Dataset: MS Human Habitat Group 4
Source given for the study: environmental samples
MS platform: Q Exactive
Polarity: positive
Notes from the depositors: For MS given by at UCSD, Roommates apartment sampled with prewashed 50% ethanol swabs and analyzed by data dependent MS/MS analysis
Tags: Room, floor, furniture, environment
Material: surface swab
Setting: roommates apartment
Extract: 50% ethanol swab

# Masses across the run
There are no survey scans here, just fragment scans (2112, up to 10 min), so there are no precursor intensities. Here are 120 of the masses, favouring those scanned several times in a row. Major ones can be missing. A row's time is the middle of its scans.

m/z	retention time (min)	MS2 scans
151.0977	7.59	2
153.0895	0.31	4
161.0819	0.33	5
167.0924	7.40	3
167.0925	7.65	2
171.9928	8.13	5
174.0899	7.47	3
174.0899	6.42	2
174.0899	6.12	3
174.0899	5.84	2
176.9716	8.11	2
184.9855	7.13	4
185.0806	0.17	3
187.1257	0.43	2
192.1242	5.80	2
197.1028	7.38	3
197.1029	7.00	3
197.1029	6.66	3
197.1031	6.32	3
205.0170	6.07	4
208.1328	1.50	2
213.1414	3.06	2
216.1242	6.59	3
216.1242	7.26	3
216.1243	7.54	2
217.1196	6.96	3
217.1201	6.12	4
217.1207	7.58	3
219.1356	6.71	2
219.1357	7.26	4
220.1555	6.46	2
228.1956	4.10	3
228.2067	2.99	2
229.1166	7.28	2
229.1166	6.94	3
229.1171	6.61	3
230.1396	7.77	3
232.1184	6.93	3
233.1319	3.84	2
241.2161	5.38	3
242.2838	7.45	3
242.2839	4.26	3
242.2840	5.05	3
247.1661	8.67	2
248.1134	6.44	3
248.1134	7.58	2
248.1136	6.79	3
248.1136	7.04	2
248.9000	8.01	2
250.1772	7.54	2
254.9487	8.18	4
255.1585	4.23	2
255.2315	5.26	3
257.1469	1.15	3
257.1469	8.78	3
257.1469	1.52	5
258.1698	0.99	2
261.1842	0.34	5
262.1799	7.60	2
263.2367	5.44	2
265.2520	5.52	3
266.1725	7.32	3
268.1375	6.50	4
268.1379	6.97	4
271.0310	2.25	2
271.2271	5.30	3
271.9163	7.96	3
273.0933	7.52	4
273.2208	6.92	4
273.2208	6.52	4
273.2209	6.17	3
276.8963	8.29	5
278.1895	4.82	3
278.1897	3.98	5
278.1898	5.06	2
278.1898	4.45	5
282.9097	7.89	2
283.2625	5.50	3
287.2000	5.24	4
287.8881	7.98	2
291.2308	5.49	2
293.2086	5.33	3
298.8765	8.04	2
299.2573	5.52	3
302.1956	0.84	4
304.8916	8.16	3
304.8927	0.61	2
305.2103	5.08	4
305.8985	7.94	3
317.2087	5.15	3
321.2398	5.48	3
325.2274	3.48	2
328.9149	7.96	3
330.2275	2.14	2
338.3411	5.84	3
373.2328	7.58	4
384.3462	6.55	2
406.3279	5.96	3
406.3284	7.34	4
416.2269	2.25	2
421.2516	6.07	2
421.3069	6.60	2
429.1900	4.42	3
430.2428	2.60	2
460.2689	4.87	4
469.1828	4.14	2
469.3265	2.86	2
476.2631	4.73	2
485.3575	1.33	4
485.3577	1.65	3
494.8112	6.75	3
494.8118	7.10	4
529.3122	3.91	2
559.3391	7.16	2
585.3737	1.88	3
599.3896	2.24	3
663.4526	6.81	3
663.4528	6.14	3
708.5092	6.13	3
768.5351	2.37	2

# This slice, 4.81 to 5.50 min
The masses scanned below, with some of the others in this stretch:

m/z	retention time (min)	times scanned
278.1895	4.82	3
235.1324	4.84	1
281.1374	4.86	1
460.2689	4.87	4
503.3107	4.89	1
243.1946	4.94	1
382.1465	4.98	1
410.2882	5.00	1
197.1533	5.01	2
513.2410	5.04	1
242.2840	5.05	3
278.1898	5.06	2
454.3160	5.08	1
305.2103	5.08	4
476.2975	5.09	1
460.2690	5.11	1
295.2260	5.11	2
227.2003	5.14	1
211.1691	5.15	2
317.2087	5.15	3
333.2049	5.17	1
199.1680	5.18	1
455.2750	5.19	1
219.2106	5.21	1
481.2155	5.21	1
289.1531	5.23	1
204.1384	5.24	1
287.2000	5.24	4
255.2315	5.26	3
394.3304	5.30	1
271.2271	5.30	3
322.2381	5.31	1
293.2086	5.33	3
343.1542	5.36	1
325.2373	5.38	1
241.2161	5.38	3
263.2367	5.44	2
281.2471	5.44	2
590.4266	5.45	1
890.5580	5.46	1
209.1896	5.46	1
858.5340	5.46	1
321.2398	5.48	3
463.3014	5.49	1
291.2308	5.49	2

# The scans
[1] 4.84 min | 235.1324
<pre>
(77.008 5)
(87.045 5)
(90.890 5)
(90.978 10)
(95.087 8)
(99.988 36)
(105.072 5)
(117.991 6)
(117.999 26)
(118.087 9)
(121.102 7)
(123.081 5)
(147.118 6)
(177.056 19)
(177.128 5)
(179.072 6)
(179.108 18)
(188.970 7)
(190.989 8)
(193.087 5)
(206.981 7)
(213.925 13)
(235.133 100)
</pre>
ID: Best ion formula, uncertain: C14H19O3+.

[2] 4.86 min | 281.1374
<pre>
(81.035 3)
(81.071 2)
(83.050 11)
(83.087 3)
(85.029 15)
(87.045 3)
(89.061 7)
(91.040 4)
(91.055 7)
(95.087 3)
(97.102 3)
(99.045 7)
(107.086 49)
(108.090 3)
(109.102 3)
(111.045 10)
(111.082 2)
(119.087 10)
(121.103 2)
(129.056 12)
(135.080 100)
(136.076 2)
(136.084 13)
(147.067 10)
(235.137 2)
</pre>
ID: Best ion formula, uncertain: C15H21O5+. This spectrum alone may not be enough to confirm it.
Peaks: 85.029 C4H5O2+ | 91.040 C3H7O3+ | 91.055 C7H7+ | 107.086 C8H11+ | 135.080 C9H11O+

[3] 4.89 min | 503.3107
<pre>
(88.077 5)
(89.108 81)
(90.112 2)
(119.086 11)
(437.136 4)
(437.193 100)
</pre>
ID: Low-mass fragments fit 119.086 C9H11+, 89.108 C4H13N2+. No formula scored well. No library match.

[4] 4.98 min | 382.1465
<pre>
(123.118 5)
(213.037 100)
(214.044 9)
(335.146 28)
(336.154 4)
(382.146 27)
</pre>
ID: Best ion formula, uncertain: C16H25NNaO8+.
Peaks: 213.037 C7H10NaO6+ | 382.146 precursor

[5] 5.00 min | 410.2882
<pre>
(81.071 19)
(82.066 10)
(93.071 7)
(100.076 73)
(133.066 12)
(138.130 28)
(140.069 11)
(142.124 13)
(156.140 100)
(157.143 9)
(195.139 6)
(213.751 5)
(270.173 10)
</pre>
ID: Low-mass fragments fit 100.076 C5H10NO+, 93.071 C7H9+, 82.066 C5H8N+, 81.071 C6H9+. No formula scored well. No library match.

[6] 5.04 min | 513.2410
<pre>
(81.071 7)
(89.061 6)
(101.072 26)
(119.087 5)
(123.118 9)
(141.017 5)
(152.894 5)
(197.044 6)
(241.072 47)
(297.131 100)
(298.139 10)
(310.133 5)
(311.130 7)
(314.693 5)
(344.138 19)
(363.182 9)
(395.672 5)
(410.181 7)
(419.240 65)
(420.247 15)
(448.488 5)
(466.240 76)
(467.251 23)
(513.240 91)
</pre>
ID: Low-mass fragments fit 123.118 C9H15+, 89.061 C4H9O2+. No formula scored well. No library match.

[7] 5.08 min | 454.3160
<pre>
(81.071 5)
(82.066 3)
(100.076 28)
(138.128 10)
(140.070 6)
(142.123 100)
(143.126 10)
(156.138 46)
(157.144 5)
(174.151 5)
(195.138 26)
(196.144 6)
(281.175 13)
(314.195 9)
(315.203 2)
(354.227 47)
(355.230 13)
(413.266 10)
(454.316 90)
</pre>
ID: Likely formula C25H43NO6 ([M+H]+, ion C25H44NO6+).
Peaks: 100.076 C5H10NO+ | 138.128 C9H16N+ | 142.123 C8H16NO+ | 156.138 C9H18NO+ | 195.138 C12H19O2+ | 281.175 C16H25O4+ | 314.195 C16H28NO5+ | 354.227 C19H32NO5+ | 454.316 precursor

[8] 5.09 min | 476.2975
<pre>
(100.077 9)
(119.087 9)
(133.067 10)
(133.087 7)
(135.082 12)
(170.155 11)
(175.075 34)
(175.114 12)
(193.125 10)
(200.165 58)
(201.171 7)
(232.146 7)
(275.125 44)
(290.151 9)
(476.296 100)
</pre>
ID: Elutes with scan 7, and together they fit one molecule, C25H43NO6, as [M+H]+ there and [M+Na]+ here. Without that clue: Low-mass fragments fit 170.155 C10H20NO+, 135.082 C9H11O+, 133.087 C6H13O3+, 119.087 C9H11+. No formula scored well. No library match.

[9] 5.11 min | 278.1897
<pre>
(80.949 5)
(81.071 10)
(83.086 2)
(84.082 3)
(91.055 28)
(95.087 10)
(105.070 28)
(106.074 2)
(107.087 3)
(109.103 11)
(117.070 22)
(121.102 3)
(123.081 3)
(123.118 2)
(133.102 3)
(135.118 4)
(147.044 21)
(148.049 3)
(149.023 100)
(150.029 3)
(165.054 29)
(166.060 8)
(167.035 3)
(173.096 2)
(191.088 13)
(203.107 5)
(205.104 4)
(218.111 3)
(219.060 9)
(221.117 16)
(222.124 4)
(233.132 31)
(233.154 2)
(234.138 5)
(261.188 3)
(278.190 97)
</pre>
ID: The ion is C20H24N+.

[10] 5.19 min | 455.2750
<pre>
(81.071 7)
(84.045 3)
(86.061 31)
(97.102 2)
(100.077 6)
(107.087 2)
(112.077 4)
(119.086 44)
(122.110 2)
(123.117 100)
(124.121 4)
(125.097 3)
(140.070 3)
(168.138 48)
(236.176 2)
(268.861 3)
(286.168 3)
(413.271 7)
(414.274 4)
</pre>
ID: Low-mass fragments fit 123.117 C9H15+, 119.086 C9H11+, 100.077 C5H10NO+, 86.061 C4H8NO+, 81.071 C6H9+. No formula scored well. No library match.

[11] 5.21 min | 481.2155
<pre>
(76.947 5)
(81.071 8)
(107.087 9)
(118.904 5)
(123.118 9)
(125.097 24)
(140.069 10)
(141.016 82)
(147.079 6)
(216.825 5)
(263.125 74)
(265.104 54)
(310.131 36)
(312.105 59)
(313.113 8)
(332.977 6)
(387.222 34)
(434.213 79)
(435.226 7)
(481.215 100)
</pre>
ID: Best ion formula, uncertain: C21H34N2NaO9+.
Peaks: 81.071 C6H9+ | 107.087 C8H11+ | 123.118 C9H15+ | 125.097 C8H13O+ | 140.069 C5H11NNaO2+ | 141.016 C4H6NaO4+ | 147.079 C8H12NaO+ | 265.104 C9H17N2O7+ | 310.131 C18H18N2O3+• | 312.105 C12H19NNaO7+ | 481.215 precursor

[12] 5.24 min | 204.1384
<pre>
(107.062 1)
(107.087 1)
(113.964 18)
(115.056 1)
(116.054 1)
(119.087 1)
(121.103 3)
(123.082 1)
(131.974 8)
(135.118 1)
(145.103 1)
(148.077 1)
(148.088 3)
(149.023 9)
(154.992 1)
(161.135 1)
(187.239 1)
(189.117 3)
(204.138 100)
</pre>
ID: Best ion formula, uncertain: C13H18NO+. May be an in-source fragment.

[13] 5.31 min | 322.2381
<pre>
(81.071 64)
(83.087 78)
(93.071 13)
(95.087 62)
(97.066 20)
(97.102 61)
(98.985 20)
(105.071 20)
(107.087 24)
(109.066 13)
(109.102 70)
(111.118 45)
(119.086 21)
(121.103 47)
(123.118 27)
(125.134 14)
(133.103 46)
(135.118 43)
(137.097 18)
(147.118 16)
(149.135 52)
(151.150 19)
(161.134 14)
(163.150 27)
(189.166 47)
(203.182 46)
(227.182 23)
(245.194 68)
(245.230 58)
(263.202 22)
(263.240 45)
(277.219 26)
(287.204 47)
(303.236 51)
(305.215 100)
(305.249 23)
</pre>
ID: Best ion formula, uncertain: C19H32NO3+. Another ion of the same compound would help confirm this.

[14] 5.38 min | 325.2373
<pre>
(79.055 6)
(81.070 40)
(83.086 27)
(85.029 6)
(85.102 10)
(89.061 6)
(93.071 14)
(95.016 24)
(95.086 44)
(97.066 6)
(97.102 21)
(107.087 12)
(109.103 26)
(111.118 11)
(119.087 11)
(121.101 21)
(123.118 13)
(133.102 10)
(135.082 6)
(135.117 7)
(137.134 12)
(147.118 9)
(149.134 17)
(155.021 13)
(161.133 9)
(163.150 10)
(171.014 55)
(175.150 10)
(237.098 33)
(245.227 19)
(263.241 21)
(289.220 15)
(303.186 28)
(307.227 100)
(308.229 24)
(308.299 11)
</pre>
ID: The ion is C19H33O4+.

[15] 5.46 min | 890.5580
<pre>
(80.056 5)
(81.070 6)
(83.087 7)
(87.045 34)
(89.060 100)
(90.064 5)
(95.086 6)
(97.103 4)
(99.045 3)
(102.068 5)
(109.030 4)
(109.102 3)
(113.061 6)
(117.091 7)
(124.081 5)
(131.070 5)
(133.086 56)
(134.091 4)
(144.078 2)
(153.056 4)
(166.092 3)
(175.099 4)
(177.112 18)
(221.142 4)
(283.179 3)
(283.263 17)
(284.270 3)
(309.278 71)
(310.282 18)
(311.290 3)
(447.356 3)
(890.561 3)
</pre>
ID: Low-mass fragments fit 95.086 C7H11+, 89.060 C4H9O2+, 87.045 C4H7O2+, 81.070 C6H9+. No formula scored well. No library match.

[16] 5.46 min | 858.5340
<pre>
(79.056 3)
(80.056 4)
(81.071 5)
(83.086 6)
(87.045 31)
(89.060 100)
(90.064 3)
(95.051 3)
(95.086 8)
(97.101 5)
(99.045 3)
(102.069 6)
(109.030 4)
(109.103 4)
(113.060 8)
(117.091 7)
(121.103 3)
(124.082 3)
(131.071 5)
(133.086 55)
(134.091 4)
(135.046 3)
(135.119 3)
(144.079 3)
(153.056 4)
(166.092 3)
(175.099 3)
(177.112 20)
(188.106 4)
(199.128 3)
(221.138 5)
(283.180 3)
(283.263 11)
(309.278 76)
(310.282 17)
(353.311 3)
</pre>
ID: Low-mass fragments fit 97.101 C7H13+, 95.086 C7H11+, 89.060 C4H9O2+, 87.045 C4H7O2+, 83.086 C6H11+. No formula scored well. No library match.

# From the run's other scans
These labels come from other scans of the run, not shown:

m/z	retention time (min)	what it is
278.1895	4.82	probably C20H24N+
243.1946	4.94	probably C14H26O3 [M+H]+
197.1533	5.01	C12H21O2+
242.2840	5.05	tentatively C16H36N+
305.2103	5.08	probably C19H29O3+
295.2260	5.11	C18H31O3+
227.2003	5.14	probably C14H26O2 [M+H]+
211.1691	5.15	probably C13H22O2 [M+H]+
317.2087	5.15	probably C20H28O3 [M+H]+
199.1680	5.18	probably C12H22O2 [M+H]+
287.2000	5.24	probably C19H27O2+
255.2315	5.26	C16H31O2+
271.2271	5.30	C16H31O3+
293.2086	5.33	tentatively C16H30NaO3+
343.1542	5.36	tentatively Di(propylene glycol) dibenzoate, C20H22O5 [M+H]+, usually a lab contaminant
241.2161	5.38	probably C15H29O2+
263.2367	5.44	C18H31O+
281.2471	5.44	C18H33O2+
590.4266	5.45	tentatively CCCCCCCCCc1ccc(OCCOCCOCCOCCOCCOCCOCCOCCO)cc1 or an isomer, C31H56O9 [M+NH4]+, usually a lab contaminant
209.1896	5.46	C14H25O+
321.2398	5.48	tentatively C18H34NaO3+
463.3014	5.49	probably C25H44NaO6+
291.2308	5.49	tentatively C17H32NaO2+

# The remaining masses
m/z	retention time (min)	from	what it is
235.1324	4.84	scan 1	tentatively C14H19O3+
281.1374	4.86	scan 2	tentatively C15H21O5+
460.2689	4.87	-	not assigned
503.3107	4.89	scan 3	not assigned
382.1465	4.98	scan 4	tentatively C16H25NNaO8+
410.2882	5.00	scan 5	not assigned
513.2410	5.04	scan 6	not assigned
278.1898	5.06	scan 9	probably C20H24N+
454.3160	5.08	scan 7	probably C25H43NO6 [M+H]+
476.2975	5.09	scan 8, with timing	probably [M+Na]+ of the molecule that gives 454.3160 (C25H43NO6)
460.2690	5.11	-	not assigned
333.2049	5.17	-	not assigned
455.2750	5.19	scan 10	not assigned
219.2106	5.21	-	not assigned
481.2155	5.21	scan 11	tentatively C21H34N2NaO9+
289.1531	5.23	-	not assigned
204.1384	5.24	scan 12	tentatively C13H18NO+
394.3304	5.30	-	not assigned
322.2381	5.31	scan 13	tentatively C19H32NO3+
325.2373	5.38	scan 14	probably C19H33O4+
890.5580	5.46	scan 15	not assigned
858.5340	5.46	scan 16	not assigned

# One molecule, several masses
- At 5.08 min, 2 masses probably come from one molecule, C25H43NO6: 454.3160 [M+H]+ and 476.2975 [M+Na]+.